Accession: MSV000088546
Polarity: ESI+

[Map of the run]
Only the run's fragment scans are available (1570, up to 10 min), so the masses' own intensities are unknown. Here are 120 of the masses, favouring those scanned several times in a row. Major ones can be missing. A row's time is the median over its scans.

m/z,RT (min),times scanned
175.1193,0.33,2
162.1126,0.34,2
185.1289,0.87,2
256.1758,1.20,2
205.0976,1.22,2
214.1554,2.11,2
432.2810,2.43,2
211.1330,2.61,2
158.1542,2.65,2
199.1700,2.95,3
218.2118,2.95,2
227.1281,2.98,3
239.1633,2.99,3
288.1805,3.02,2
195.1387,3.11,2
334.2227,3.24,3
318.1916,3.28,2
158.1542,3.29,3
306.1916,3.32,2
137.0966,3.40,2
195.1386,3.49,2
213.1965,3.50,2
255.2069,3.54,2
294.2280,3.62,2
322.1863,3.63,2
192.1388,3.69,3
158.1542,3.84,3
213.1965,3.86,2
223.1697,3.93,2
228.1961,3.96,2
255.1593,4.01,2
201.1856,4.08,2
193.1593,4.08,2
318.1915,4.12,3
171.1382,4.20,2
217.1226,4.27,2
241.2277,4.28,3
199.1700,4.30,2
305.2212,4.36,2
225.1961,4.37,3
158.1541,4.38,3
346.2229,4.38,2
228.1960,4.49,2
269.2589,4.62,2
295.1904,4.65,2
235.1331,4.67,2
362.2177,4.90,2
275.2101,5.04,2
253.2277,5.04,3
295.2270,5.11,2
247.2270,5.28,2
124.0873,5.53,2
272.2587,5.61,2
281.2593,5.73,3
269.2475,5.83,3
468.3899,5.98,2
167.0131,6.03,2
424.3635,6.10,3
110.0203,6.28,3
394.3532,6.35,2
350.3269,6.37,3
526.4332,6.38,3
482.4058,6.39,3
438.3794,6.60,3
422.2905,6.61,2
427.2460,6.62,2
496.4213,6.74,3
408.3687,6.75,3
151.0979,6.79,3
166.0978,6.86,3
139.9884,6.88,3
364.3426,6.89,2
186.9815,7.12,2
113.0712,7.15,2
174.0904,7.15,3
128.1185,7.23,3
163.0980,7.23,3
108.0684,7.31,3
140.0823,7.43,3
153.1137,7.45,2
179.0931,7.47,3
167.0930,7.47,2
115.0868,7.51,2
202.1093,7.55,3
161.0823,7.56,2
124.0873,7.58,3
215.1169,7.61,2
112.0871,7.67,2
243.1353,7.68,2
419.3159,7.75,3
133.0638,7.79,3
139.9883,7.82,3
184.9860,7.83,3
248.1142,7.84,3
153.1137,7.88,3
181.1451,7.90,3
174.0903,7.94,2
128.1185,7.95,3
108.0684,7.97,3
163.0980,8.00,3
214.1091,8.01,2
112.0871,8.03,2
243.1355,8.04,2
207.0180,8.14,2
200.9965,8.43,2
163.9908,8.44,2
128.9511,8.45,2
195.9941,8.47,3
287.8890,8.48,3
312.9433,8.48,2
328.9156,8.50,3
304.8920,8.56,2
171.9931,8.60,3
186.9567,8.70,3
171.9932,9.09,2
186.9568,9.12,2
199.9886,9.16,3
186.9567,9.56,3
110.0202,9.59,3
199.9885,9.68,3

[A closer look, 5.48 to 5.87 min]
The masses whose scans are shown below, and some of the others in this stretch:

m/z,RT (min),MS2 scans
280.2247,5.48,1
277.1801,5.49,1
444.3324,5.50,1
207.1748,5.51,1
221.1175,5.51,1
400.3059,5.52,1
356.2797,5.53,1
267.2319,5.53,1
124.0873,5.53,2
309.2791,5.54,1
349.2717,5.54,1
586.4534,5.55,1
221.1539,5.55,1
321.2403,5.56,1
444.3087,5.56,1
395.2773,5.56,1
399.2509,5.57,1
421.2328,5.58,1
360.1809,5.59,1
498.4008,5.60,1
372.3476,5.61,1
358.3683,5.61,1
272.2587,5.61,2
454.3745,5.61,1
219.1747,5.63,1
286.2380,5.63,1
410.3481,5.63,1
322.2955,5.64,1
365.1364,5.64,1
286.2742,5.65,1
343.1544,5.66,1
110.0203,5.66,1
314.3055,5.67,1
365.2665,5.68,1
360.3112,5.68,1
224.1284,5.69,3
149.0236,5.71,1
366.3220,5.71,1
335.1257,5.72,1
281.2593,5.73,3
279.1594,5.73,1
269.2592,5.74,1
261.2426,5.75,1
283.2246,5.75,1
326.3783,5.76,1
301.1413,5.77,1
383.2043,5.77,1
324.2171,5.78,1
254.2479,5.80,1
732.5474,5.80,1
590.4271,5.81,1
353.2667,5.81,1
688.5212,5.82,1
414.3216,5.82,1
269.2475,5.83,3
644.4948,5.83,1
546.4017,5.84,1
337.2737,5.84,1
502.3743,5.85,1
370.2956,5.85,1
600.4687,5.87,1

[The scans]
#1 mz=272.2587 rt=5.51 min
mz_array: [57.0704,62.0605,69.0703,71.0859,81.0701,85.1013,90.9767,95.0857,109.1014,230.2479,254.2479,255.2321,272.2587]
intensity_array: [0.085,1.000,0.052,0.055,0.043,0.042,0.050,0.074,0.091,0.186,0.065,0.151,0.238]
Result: [M+H]+ of NAE 14:0, C16H33NO2 (rule-based lipid annotation).
Peak formulas, by exact mass:
  272.2587: precursor
  255.2321: C16H31O2+ loss of NH3
  254.2479: C16H32NO+ loss of H2O
  230.2479: C14H32NO+ loss of C2H2O
  109.1014: C8H13+
  95.0857: C7H11+
  85.1013: C6H13+
  81.0701: C6H9+
  71.0859: C5H11+
  69.0703: C5H9+
  62.0605: C2H8NO+
  57.0704: C4H9+

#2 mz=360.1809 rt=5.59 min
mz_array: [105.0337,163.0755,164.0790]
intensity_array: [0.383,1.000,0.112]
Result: Tentatively Di(propylene glycol) dibenzoate, CC(COCC(C)OC(=O)c1ccccc1)OC(=O)c1ccccc1 (C20H22O5, [M+NH4]+). Likely class: Benzene and substituted derivatives.
Peak formulas, by exact mass:
  163.0755: C10H11O2+
  105.0337: C7H5O+
Structure candidates for C20H22O5 [M+NH4]+, most likely first:
  Di(propylene glycol) dibenzoate, CC(COCC(C)OC(=O)c1ccccc1)OC(=O)c1ccccc1: 63%
  2-(2-benzoyloxypropoxy)propyl benzoate, CC(COC(=O)c1ccccc1)OCC(C)OC(=O)c1ccccc1: 14%
  2-(1-benzoyloxypropan-2-yloxy)propyl benzoate, CC(COC(=O)c1ccccc1)OC(C)COC(=O)c1ccccc1: 6%
  3-(3-benzoyloxypropoxy)propyl benzoate, O=C(OCCCOCCCOC(=O)c1ccccc1)c1ccccc1: 4%
  none of these: 13%

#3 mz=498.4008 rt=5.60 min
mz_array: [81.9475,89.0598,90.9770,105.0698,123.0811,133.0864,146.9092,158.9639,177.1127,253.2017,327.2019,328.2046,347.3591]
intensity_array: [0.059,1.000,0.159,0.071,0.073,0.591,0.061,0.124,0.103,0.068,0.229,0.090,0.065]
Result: Tentatively CCCCCCCCCCCOCCOCCOCCOCCOCCOCCOCCO or a related isomer (C25H52O8, [M+NH4]+). Likely class: Organooxygen compounds.
Peak formulas, by exact mass:
  327.2019: C14H31O8+
  177.1127: C8H17O4+
  133.0864: C6H13O3+
  123.0811: C8H11O+
  105.0698: C8H9+
  89.0598: C4H9O2+

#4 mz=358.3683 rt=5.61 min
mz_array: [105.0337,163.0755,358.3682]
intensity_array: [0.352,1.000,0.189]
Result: Ion formula C22H48NO2+; adduct and structure open.

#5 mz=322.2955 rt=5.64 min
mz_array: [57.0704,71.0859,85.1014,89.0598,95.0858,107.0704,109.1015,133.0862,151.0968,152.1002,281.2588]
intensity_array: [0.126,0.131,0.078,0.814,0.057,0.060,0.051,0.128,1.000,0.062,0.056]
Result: Likely 2-[2-(2-undecoxyethoxy)ethoxy]ethanol, CCCCCCCCCCCOCCOCCOCCO or a close isomer (C17H36O4, [M+NH4]+). Likely class: Organooxygen compounds.
Peak formulas, by exact mass:
  151.0968: C6H15O4+
  109.1015: C8H13+
  107.0704: C4H11O3+
  95.0858: C7H11+
  85.1014: C6H13+
  71.0859: C5H11+
  57.0704: C4H9+

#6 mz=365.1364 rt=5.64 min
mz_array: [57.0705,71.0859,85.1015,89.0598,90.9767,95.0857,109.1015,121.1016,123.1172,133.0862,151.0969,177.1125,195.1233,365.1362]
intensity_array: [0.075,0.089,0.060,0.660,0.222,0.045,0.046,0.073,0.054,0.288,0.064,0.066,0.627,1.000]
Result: Comes out with scan 2, and the two masses fit one molecule, C20H22O5, as [M+NH4]+ there and [M+Na]+ here. The ion is then C20H22NaO5+.
Peak formulas, by exact mass:
  365.1362: precursor
  151.0969: C6H15O4+
  123.1172: C9H15+
  121.1016: C9H13+
  109.1015: C8H13+
  95.0857: C7H11+
  85.1015: C6H13+
  71.0859: C5H11+
  57.0705: C4H9+

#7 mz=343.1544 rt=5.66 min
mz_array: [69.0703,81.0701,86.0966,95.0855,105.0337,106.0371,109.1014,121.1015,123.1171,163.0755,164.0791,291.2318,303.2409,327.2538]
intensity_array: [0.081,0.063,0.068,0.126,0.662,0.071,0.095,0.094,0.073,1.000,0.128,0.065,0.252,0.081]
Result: Elutes with scan 2, and together they fit one molecule, C20H22O5, as [M+NH4]+ there and [M+H]+ here. Tentatively Di(propylene glycol) dibenzoate, CC(COCC(C)OC(=O)c1ccccc1)OC(=O)c1ccccc1 or a related isomer (C20H22O5, [M+H]+).
Peak formulas, by exact mass:
  163.0755: C10H11O2+
  123.1171: C9H15+
  121.1015: C9H13+
  109.1014: C8H13+
  105.0337: C7H5O+
  95.0855: C7H11+
  81.0701: C6H9+
  69.0703: C5H9+
Structure candidates for C20H22O5 [M+H]+, most likely first:
  Di(propylene glycol) dibenzoate, CC(COCC(C)OC(=O)c1ccccc1)OC(=O)c1ccccc1: 43%
  2-(2-benzoyloxypropoxy)propyl benzoate, CC(COC(=O)c1ccccc1)OCC(C)OC(=O)c1ccccc1: 22%
  3-(3-benzoyloxypropoxy)propyl benzoate, O=C(OCCCOCCCOC(=O)c1ccccc1)c1ccccc1: 10%
  none of these: 25%

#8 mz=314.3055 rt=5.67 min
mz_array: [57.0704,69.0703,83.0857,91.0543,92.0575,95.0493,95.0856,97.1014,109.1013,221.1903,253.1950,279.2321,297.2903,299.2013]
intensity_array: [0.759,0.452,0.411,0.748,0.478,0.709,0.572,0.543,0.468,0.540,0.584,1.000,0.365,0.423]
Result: Ion formula C19H40NO2+; adduct and structure open.
Peak formulas, by exact mass:
  109.1013: C8H13+
  97.1014: C7H13+
  95.0856: C7H11+
  95.0493: C6H7O+
  91.0543: C7H7+
  83.0857: C6H11+
  69.0703: C5H9+
  57.0704: C4H9+

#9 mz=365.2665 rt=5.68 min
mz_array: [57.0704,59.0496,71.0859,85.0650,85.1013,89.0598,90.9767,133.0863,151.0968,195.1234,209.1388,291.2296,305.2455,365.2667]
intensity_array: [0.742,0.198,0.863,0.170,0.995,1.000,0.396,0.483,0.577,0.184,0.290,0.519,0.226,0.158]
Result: Likely formula C20H38O4 ([M+Na]+, ion C20H38NaO4+). This ion alone may not settle the call.
Peak formulas, by exact mass:
  365.2667: precursor
  305.2455: C18H34NaO2+ loss of C2H4O2
  291.2296: C17H32NaO2+ loss of C3H6O2
  151.0968: C6H15O4+
  85.1013: C6H13+
  85.0650: C5H9O+
  71.0859: C5H11+
  59.0496: C3H7O+
  57.0704: C4H9+

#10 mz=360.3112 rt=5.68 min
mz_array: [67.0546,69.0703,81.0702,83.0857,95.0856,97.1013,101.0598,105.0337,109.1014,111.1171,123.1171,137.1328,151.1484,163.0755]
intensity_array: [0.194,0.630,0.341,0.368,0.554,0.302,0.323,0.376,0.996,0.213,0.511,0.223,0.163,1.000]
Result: Elutes with scan 9, and together they fit one molecule, C20H38O4, as [M+Na]+ there and [M+NH4]+ here. That would make the ion C20H42NO4+.
Peak formulas, by exact mass:
  151.1484: C11H19+
  137.1328: C10H17+
  123.1171: C9H15+
  111.1171: C8H15+
  109.1014: C8H13+
  105.0337: C7H5O+
  101.0598: C5H9O2+
  97.1013: C7H13+
  95.0856: C7H11+
  83.0857: C6H11+
  81.0702: C6H9+
  69.0703: C5H9+
  67.0546: C5H7+

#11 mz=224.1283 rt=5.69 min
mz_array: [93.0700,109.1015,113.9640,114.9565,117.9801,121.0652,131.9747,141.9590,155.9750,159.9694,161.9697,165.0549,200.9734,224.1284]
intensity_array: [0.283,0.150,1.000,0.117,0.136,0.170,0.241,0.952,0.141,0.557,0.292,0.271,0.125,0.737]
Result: Ion formula C12H18NO3+; adduct and structure open. A better scan would help confirm this. Some main peaks are unassigned, so the spectrum may be mixed.

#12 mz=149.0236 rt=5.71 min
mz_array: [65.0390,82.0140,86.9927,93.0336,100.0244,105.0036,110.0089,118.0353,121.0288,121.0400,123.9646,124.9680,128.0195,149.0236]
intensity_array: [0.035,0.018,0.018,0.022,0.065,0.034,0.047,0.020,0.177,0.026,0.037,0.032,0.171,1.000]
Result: Ion formula C8H5O3+; adduct and structure open. May be an in-source fragment.

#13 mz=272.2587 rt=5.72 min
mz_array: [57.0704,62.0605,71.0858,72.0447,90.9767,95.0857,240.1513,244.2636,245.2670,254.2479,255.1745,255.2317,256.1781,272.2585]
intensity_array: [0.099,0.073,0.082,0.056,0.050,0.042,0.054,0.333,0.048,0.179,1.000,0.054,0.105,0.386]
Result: Ion formula C16H34NO2+; adduct and structure open. Some main peaks are unassigned, so the spectrum may be mixed.

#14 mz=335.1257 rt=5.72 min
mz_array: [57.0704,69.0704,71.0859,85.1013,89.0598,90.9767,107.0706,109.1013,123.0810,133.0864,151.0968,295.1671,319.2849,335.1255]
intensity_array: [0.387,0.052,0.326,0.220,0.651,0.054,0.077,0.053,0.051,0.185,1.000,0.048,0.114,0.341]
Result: Ion formula C19H20NaO4+; adduct and structure open. Likely class: Benzene and substituted derivatives. This ion alone may not settle the call.
Peak formulas, by exact mass:
  335.1255: precursor
  123.0810: C8H11O+
  109.1013: C8H13+
  107.0706: C4H11O3+
  85.1013: C6H13+
  71.0859: C5H11+
  69.0704: C5H9+
  57.0704: C4H9+

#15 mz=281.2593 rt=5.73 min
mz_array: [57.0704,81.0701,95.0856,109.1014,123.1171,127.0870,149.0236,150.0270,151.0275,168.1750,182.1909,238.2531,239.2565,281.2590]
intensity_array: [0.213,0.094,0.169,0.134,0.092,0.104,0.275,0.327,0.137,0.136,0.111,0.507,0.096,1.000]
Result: Tentative composition C17H33N2O+. A better scan would help confirm this.
Peak formulas, by exact mass:
  281.2590: precursor
  238.2531: C16H32N+ loss of HNCO
  182.1909: C12H24N+ loss of C5H9NO
  168.1750: C11H22N+
  127.0870: C6H11N2O+
  123.1171: C9H15+
  109.1014: C8H13+
  95.0856: C7H11+
  81.0701: C6H9+
  57.0704: C4H9+

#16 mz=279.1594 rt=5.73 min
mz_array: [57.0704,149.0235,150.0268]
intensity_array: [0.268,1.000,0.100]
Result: Likely formula C16H22O4 ([M+H]+, ion C16H23O4+). Likely class: Benzene and substituted derivatives.
Peak formulas, by exact mass:
  149.0235: C8H5O3+
  57.0704: C4H9+

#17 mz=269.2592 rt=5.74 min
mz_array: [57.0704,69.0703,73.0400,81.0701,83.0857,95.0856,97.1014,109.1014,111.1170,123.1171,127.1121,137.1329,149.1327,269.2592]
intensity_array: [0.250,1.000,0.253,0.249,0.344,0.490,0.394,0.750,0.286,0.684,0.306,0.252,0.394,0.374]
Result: Tentative composition C16H33N2O+.
Peak formulas, by exact mass:
  269.2592: precursor
  137.1329: C10H17+
  127.1121: C8H15O+
  123.1171: C9H15+
  111.1170: C8H15+
  109.1014: C8H13+
  97.1014: C7H13+
  95.0856: C7H11+
  83.0857: C6H11+
  81.0701: C6H9+
  73.0400: C2H5N2O+
  69.0703: C5H9+
  57.0704: C4H9+

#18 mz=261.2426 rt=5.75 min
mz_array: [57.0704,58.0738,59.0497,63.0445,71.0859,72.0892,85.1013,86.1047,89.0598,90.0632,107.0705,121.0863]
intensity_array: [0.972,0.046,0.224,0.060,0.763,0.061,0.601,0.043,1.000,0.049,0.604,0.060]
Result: Likely 2-(2-undecoxyethoxy)ethanol, CCCCCCCCCCCOCCOCCO or a close isomer (C15H32O3, [M+H]+). Likely class: Organooxygen compounds.
Peak formulas, by exact mass:
  121.0863: C5H13O3+
  107.0705: C4H11O3+
  85.1013: C6H13+
  71.0859: C5H11+
  63.0445: C2H7O2+
  59.0497: C3H7O+
  57.0704: C4H9+

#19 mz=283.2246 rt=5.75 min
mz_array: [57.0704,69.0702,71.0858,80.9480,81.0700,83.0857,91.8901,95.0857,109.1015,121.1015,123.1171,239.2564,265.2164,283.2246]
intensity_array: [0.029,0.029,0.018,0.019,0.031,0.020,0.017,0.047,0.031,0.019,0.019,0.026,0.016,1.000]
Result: Comes out with scan 18, and the two masses fit one molecule, C15H32O3, as [M+H]+ there and [M+Na]+ here. Without that clue: Likely inorganic or metal-containing ion. A better scan would help confirm this.

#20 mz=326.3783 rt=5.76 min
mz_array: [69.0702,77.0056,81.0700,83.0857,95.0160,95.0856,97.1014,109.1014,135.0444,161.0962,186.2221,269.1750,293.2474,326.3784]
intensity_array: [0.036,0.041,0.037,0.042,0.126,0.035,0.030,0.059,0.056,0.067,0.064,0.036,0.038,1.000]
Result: Tentative composition C22H48N+. A better scan would help confirm this.

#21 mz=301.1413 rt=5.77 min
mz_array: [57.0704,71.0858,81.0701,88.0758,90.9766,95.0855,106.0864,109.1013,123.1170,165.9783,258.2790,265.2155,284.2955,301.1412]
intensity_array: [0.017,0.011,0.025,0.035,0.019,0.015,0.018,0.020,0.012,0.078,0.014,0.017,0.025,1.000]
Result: Appears at about the same time as scan 16, and together they fit one molecule, C16H22O4, as [M+H]+ there and [M+Na]+ here. So this ion is probably C16H22NaO4+.

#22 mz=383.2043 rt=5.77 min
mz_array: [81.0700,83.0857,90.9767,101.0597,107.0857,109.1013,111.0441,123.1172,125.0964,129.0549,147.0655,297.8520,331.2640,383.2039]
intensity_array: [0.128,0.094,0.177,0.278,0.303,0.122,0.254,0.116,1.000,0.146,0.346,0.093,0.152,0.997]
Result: By mass alone: 147.0655 C6H11O4+, 129.0549 C6H9O3+, 125.0964 C8H13O+, 123.1172 C9H15+, 111.0441 C6H7O2+, 109.1013 C8H13+, 107.0857 C8H11+, 101.0597 C5H9O2+, 83.0857 C6H11+, 81.0700 C6H9+.

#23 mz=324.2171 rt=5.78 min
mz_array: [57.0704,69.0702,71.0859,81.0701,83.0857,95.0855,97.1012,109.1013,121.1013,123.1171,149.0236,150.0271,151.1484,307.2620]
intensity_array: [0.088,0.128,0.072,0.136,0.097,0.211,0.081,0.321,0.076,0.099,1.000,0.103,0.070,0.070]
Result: Tentative composition C18H30NO4+.
Peak formulas, by exact mass:
  151.1484: C11H19+
  149.0236: C8H5O3+
  123.1171: C9H15+
  121.1013: C9H13+
  109.1013: C8H13+
  97.1012: C7H13+
  95.0855: C7H11+
  83.0857: C6H11+
  81.0701: C6H9+
  71.0859: C5H11+
  69.0702: C5H9+
  57.0704: C4H9+

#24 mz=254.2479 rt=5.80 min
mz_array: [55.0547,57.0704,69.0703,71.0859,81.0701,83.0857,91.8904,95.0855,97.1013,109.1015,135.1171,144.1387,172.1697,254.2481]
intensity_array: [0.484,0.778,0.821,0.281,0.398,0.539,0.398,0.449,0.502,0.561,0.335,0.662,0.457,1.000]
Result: A weak lead: FA 16:1 amide, C16H31NO, [M+H]+.
Peak formulas, by exact mass:
  254.2481: precursor
  172.1697: C10H22NO+ loss of C6H10
  144.1387: C8H18NO+
  135.1171: C10H15+
  109.1015: C8H13+
  97.1013: C7H13+
  95.0855: C7H11+
  83.0857: C6H11+
  81.0701: C6H9+
  71.0859: C5H11+
  69.0703: C5H9+
  57.0704: C4H9+
  55.0547: C4H7+

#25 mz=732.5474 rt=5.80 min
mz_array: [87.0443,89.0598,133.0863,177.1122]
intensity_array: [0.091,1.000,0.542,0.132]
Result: Tentatively CCCCCCCCCCCCOCCOCCOCCOCCOCCOCCOCCOCCOCCOCCOCCOCCO or a related isomer (C36H74O13, [M+NH4]+). Likely class: Organooxygen compounds.
Peak formulas, by exact mass:
  177.1122: C8H17O4+
  133.0863: C6H13O3+
  89.0598: C4H9O2+
  87.0443: C4H7O2+

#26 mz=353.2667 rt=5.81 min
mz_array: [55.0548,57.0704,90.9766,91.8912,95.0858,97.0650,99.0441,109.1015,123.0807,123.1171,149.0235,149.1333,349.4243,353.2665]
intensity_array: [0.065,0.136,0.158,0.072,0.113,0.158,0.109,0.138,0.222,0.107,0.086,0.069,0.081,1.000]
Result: By mass alone: 149.1333 C11H17+, 123.1171 C9H15+, 123.0807 C8H11O+, 109.1015 C8H13+, 99.0441 C5H7O2+, 97.0650 C6H9O+, 95.0858 C7H11+, 57.0704 C4H9+, 55.0548 C4H7+.

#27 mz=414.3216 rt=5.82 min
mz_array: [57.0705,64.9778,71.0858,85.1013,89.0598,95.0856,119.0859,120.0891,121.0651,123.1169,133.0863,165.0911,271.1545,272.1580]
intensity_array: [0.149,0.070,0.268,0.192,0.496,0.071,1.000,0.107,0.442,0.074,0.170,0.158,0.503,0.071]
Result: Likely formula C23H40O5 ([M+NH4]+, ion C23H44NO5+).
Peak formulas, by exact mass:
  271.1545: C14H23O5+
  165.0911: C10H13O2+
  123.1169: C9H15+
  121.0651: C8H9O+
  119.0859: C9H11+
  95.0856: C7H11+
  85.1013: C6H13+
  71.0858: C5H11+
  57.0705: C4H9+
Structure candidates for C23H40O5 [M+NH4]+, most likely first:
  CCCCCCC(C)(C)c1ccc(OCCOCCOCCOCCO)cc1: 13%
  nonoxynol 4, CCCCCCCCCc1ccc(OCCOCCOCCOCCO)cc1: 10%
  none of these: 77%

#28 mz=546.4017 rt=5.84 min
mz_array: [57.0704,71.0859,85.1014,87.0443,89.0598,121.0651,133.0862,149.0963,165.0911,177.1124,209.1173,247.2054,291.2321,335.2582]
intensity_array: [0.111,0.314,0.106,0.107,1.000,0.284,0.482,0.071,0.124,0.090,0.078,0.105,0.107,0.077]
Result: Tentatively CCCCCCCCCc1ccc(OCCOCCOCCOCCOCCOCCOCCO)cc1 (C29H52O8, [M+NH4]+). Likely class: Phenol ethers.
Peak formulas, by exact mass:
  291.2321: C19H31O2+
  247.2054: C17H27O+
  209.1173: C12H17O3+
  165.0911: C10H13O2+
  149.0963: C10H13O+
  121.0651: C8H9O+
  87.0443: C4H7O2+
  85.1014: C6H13+
  71.0859: C5H11+
  57.0704: C4H9+
Structure candidates for C29H52O8 [M+NH4]+, most likely first:
  CCCCCCCCCc1ccc(OCCOCCOCCOCCOCCOCCOCCO)cc1: 53%
  CCCCCCC(C)(C)c1ccc(OCCOCCOCCOCCOCCOCCOCCO)cc1: 9%
  CCC(C)CCC(CC)c1ccc(OCCOCCOCCOCCOCCOCCOCCO)cc1: 4%
  none of these: 34%

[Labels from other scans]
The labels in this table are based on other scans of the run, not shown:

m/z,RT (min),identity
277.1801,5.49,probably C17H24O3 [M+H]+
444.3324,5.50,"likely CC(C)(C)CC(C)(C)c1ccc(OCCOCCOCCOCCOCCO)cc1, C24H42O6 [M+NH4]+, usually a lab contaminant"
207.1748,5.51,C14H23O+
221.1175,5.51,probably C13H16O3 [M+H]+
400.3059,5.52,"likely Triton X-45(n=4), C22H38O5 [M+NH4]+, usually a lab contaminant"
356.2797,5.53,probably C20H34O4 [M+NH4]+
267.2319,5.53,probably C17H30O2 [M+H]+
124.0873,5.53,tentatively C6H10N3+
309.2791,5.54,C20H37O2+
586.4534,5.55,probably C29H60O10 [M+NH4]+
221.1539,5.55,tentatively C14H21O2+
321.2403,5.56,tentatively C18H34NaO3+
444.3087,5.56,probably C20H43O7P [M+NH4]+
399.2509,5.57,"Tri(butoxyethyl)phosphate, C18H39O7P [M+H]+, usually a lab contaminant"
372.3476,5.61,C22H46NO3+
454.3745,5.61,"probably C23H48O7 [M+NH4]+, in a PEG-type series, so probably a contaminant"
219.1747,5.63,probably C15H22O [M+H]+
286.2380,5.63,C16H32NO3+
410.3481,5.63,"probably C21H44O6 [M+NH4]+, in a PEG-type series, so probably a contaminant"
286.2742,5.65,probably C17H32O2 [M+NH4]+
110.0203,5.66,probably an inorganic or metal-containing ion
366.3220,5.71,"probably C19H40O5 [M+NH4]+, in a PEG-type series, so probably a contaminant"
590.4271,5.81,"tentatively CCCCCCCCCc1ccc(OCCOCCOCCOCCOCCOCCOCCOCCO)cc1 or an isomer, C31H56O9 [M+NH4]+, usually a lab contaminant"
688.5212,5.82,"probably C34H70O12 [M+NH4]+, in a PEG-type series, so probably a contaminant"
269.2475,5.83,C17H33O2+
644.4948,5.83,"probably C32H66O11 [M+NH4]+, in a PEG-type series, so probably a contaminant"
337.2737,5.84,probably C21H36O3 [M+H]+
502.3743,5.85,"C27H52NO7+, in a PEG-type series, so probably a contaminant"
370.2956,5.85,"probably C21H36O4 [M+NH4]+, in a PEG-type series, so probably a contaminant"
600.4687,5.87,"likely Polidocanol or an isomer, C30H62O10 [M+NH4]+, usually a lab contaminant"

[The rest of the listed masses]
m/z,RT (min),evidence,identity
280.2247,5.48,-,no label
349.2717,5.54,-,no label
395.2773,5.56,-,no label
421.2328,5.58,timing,"probably [M+Na]+ of the molecule that gives 399.2509 (Tri(butoxyethyl)phosphate), usually a lab contaminant"
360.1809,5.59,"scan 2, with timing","probably [M+NH4]+ of the molecule that gives 343.1544 (tentatively Di(propylene glycol) dibenzoate or an isomer), usually a lab contaminant"
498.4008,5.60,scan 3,"tentatively CCCCCCCCCCCOCCOCCOCCOCCOCCOCCOCCO or an isomer, C25H52O8 [M+NH4]+, usually a lab contaminant"
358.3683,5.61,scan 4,probably C22H48NO2+
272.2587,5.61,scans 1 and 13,"NAE 14:0, C16H33NO2 [M+H]+"
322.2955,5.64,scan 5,"likely 2-[2-(2-undecoxyethoxy)ethoxy]ethanol or an isomer, C17H36O4 [M+NH4]+, usually a lab contaminant"
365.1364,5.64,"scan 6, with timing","probably [M+Na]+ of the molecule that gives 343.1544 (tentatively Di(propylene glycol) dibenzoate or an isomer), usually a lab contaminant"
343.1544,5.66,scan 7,"tentatively Di(propylene glycol) dibenzoate or an isomer, C20H22O5 [M+H]+, usually a lab contaminant"
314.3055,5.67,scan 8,C19H40NO2+
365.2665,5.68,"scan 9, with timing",probably [M+Na]+ of the molecule that gives 360.3112 (C20H38O4)
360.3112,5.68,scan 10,probably C20H38O4 [M+NH4]+
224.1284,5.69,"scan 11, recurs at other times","probably C12H18NO3+ (the spectrum may be mixed) (perhaps background, or a peak's tail)"
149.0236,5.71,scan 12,probably C8H5O3+
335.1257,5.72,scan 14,probably C19H20NaO4+
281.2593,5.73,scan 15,tentatively C17H33N2O+
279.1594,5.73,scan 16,probably C16H22O4 [M+H]+
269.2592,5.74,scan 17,tentatively C16H33N2O+
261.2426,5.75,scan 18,"likely 2-(2-undecoxyethoxy)ethanol or an isomer, C15H32O3 [M+H]+, usually a lab contaminant"
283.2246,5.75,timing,"probably [M+Na]+ of the molecule that gives 261.2426 (likely 2-(2-undecoxyethoxy)ethanol or an isomer), usually a lab contaminant"
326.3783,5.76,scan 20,tentatively C22H48N+
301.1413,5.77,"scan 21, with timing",probably [M+Na]+ of the molecule that gives 279.1594 (C16H22O4)
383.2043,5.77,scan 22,no label
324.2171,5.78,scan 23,tentatively C18H30NO4+
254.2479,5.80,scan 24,"tentatively FA 16:1 amide, C16H31NO [M+H]+"
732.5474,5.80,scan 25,"tentatively CCCCCCCCCCCCOCCOCCOCCOCCOCCOCCOCCOCCOCCOCCOCCOCCO or an isomer, C36H74O13 [M+NH4]+, usually a lab contaminant"
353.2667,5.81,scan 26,no label
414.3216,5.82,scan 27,"probably C23H40O5 [M+NH4]+, in a PEG-type series, so probably a contaminant"
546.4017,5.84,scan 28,"tentatively CCCCCCCCCc1ccc(OCCOCCOCCOCCOCCOCCOCCO)cc1, C29H52O8 [M+NH4]+, usually a lab contaminant"

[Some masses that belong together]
- At 5.57 min, 2 masses probably come from one molecule, Tri(butoxyethyl)phosphate (C18H39O7P), usually a lab contaminant: 399.2509 [M+H]+ and 421.2328 [M+Na]+.
- At 5.66 min, 3 masses probably come from one molecule, tentatively Di(propylene glycol) dibenzoate or an isomer (C20H22O5), usually a lab contaminant: 343.1544 [M+H]+, 365.1364 [M+Na]+ and 360.1809 [M+NH4]+.
- At 5.68 min, 2 masses probably come from one molecule, C20H38O4: 360.3112 [M+NH4]+ and 365.2665 [M+Na]+.
- At 5.73 min, 2 masses probably come from one molecule, C16H22O4: 279.1594 [M+H]+ and 301.1413 [M+Na]+.
- At 5.75 min, 2 masses probably come from one molecule, likely 2-(2-undecoxyethoxy)ethanol or an isomer (C15H32O3), usually a lab contaminant: 261.2426 [M+H]+ and 283.2246 [M+Na]+.